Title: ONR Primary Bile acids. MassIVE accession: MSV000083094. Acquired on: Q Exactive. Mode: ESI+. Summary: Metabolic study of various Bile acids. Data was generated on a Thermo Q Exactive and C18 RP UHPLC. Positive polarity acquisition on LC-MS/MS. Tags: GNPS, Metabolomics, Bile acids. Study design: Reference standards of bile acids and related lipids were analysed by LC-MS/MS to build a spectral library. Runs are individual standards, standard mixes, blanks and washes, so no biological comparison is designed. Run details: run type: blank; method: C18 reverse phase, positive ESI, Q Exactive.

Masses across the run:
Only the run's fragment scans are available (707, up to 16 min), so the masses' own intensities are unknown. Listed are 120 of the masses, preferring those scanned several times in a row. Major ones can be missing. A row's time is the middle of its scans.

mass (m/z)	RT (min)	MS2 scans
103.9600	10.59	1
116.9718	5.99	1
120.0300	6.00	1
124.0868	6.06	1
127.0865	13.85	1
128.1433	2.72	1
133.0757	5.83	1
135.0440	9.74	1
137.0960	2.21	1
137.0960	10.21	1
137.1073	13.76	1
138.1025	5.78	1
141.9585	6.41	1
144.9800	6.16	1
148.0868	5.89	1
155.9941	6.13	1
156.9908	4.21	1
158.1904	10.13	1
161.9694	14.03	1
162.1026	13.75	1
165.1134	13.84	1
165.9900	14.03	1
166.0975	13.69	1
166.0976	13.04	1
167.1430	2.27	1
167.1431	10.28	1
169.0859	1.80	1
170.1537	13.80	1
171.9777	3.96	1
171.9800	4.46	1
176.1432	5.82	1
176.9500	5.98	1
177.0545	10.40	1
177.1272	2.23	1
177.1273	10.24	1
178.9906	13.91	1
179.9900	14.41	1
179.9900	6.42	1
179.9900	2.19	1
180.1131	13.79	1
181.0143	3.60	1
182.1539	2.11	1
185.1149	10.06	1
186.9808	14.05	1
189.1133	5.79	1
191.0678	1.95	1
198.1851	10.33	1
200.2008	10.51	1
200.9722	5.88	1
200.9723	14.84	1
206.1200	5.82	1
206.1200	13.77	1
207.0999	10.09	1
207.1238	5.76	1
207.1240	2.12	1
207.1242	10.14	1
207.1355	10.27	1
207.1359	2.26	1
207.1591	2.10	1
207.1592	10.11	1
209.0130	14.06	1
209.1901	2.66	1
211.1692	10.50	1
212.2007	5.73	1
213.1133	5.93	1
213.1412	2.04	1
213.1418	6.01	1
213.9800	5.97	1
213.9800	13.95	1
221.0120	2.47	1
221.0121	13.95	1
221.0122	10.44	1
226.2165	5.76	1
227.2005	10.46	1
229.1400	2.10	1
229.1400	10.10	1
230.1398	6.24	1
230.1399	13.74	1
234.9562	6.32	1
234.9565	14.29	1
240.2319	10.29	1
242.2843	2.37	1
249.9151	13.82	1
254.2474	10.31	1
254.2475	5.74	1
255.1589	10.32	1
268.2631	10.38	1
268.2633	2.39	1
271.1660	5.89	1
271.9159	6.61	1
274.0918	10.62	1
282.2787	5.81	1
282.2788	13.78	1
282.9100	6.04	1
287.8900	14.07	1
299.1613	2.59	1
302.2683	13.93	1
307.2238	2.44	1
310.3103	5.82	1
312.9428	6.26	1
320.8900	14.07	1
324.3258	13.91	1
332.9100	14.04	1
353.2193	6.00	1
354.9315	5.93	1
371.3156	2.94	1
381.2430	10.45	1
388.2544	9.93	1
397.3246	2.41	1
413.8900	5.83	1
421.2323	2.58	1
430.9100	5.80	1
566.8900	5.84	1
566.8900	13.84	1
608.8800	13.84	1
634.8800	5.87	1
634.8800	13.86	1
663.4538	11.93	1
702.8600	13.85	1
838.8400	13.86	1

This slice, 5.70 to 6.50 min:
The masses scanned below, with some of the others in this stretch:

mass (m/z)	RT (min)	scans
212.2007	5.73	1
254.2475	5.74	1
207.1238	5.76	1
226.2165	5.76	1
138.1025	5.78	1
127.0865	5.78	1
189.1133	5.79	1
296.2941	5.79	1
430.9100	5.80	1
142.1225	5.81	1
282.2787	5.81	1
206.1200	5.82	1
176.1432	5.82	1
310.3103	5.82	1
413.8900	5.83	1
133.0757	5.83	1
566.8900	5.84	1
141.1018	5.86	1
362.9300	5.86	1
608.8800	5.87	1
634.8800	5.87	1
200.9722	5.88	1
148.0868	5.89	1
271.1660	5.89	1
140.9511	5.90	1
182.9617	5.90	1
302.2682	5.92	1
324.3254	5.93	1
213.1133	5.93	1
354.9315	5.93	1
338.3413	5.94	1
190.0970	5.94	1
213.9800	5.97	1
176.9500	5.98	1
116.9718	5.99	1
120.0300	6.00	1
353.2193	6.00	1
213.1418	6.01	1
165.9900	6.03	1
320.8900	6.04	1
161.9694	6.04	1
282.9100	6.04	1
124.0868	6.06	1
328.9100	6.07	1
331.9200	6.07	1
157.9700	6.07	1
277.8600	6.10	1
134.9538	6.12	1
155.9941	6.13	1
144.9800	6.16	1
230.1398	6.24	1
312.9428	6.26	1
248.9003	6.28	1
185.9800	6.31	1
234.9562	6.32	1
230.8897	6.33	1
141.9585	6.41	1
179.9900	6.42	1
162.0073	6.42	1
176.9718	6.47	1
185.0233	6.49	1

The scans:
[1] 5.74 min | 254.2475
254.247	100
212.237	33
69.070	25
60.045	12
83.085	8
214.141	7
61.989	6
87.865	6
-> Likely formula C16H31NO ([M+H]+, ion C16H32NO+).

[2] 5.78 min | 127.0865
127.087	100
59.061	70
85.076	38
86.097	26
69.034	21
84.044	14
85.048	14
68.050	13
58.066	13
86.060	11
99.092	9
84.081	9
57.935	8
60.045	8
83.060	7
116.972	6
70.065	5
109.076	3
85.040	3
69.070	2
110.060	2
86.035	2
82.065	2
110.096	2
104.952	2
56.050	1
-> Likely formula C6H10N2O ([M+H]+, ion C6H11N2O+).
Chance of each structure for C6H10N2O [M+H]+: 27% 2,4-dimethyl-4,5-dihydro-1H-pyrimidin-6-one, CC1=NC(C)CC(=O)N1 | 6% 2-methyl-1,4,5,6-tetrahydro-1,3-diazepin-7-one, CC1=NCCCC(=O)N1 | 67% not listed

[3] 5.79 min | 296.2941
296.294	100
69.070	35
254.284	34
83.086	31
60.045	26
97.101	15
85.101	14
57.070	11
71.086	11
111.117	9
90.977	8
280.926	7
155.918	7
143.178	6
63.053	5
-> Assigned product ions: 254.284 C17H36N+, 97.101 C7H13+, 85.101 C6H13+, 83.086 C6H11+, 69.070 C5H9+, 60.045 C2H6NO+. The ion is C19H38NO+.

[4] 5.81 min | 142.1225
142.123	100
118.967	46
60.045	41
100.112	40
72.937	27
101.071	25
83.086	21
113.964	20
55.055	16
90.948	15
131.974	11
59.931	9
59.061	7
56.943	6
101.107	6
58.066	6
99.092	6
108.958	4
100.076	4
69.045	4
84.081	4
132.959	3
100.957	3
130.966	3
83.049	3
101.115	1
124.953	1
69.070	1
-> Likely formula C8H15NO ([M+H]+, ion C8H16NO+).

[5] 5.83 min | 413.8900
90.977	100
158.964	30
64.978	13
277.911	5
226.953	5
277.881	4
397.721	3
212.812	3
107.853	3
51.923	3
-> Likely inorganic or metal-containing ion.

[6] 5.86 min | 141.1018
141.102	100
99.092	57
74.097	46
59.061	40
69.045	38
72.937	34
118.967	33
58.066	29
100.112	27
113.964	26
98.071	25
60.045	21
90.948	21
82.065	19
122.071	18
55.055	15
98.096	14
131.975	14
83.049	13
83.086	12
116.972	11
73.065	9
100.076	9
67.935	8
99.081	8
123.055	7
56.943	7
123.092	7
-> Fragment formulas: 99.092 C5H11N2+, 74.097 C4H12N+, 69.045 C3H5N2+, 59.061 C2H7N2+. Likely formula C7H12N2O ([M+H]+, ion C7H13N2O+).

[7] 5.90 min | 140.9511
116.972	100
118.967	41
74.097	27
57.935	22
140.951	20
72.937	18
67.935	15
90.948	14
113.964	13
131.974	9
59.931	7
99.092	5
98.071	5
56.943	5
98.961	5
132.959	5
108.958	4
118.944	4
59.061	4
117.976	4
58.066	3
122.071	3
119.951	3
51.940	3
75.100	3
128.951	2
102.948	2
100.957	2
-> Likely inorganic or metal-containing ion.

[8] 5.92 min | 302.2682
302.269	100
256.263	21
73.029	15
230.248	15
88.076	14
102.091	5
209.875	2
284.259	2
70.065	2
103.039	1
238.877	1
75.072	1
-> Ion formula probably C17H36NO3+.

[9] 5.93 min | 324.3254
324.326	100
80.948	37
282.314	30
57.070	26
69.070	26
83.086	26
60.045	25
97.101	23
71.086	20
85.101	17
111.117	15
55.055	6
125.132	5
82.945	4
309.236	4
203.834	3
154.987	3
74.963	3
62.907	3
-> The ion is C21H42NO+.

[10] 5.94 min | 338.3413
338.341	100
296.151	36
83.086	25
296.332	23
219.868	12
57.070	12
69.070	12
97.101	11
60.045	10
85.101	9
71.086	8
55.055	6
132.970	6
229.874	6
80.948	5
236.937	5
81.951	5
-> Fragment formulas: 296.332 C20H42N+, 83.086 C6H11+. The ion is C22H44NO+.

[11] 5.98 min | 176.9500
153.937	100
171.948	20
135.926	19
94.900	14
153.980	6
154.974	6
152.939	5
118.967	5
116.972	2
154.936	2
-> Likely inorganic or metal-containing ion.

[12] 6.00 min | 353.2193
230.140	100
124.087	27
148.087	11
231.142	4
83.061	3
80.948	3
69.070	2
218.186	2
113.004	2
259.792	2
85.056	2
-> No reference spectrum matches. No confident formula.

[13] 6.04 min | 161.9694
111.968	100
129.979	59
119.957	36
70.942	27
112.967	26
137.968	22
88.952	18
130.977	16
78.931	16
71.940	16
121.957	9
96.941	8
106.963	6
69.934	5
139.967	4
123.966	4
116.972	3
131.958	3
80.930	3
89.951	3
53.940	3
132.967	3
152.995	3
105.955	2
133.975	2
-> Likely inorganic or metal-containing ion.

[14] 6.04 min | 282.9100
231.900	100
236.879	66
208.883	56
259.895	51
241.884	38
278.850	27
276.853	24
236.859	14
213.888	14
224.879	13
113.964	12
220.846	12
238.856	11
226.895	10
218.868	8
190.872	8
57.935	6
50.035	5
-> Likely inorganic or metal-containing ion.

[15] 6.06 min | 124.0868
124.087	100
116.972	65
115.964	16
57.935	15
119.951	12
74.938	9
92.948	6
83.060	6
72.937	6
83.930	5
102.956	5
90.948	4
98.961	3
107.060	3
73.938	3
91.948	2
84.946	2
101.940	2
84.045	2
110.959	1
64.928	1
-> Likely inorganic or metal-containing ion.

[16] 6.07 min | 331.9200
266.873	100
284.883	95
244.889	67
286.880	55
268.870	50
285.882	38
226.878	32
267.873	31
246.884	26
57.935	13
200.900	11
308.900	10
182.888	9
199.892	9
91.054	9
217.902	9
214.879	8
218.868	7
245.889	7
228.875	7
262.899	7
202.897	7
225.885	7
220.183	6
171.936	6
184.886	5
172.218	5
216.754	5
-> Likely inorganic or metal-containing ion.

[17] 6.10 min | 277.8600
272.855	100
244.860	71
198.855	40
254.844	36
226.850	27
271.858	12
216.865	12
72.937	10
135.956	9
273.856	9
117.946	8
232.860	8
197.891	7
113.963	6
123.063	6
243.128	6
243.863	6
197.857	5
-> Likely inorganic or metal-containing ion.

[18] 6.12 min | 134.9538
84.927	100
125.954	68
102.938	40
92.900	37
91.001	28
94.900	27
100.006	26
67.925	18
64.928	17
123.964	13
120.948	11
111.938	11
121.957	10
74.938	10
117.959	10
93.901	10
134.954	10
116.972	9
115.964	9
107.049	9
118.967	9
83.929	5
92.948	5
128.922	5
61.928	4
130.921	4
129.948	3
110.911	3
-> Likely inorganic or metal-containing ion.

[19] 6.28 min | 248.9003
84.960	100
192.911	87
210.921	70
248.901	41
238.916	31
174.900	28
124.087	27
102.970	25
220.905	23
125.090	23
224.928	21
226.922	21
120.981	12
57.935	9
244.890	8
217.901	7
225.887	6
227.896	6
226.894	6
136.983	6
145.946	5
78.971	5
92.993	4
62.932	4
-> Likely inorganic or metal-containing ion.

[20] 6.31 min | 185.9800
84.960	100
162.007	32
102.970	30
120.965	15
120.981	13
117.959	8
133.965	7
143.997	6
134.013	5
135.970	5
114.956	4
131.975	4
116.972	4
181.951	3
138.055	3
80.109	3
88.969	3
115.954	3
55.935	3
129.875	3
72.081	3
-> Likely inorganic or metal-containing ion.

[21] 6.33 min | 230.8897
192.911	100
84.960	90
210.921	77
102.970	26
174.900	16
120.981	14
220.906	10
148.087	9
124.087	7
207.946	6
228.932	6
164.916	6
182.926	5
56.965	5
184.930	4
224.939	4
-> Likely inorganic or metal-containing ion.

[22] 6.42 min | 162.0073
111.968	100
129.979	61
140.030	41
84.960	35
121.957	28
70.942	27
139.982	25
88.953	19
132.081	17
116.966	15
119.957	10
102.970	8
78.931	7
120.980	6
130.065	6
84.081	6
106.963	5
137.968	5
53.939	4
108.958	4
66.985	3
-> Likely inorganic or metal-containing ion.

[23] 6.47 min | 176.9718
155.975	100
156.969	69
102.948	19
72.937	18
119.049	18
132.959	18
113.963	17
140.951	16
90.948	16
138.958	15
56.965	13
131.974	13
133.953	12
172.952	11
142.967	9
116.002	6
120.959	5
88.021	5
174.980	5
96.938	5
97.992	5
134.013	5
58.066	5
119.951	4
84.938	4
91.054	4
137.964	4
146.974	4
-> Likely inorganic or metal-containing ion.

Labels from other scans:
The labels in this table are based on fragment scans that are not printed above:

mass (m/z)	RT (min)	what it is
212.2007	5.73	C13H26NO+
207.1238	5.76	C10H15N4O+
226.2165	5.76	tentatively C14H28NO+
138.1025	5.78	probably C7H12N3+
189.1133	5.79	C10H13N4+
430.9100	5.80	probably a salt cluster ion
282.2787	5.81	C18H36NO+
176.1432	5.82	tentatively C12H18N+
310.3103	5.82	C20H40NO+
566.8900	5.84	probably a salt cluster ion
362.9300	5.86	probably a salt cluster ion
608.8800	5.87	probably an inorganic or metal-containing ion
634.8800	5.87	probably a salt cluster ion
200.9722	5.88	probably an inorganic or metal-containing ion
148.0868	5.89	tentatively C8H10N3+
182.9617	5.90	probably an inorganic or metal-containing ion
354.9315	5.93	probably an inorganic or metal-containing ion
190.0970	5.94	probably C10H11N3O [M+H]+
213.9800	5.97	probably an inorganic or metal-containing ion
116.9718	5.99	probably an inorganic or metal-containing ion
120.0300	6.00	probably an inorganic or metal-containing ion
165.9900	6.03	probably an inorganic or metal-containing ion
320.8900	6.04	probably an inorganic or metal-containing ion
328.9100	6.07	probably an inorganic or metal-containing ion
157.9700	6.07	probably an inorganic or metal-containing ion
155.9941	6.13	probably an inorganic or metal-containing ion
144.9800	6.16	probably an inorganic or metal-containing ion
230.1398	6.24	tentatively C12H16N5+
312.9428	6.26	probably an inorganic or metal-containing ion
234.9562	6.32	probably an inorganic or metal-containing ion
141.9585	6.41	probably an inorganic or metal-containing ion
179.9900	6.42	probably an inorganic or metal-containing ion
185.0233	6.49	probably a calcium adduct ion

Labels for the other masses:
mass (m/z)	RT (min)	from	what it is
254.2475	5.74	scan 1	probably C16H31NO [M+H]+
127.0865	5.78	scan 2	probably C6H10N2O [M+H]+
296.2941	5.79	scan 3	C19H38NO+
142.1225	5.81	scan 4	probably C8H15NO [M+H]+
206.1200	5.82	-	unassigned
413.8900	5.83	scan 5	probably an inorganic or metal-containing ion
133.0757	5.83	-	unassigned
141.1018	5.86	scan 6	probably C7H12N2O [M+H]+
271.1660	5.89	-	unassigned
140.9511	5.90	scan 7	probably an inorganic or metal-containing ion
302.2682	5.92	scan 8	tentatively C17H36NO3+
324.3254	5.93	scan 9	C21H42NO+
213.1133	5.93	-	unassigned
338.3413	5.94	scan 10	C22H44NO+
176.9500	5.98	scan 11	probably an inorganic or metal-containing ion
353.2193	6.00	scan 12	unassigned
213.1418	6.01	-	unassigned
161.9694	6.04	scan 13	probably an inorganic or metal-containing ion
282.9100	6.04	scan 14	probably an inorganic or metal-containing ion
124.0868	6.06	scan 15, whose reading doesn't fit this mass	unassigned
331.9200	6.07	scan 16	probably an inorganic or metal-containing ion
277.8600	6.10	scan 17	probably an inorganic or metal-containing ion
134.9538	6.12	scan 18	probably an inorganic or metal-containing ion
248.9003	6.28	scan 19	probably an inorganic or metal-containing ion
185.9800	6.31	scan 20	probably an inorganic or metal-containing ion
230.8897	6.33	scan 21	probably an inorganic or metal-containing ion
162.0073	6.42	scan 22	probably an inorganic or metal-containing ion
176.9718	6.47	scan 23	probably an inorganic or metal-containing ion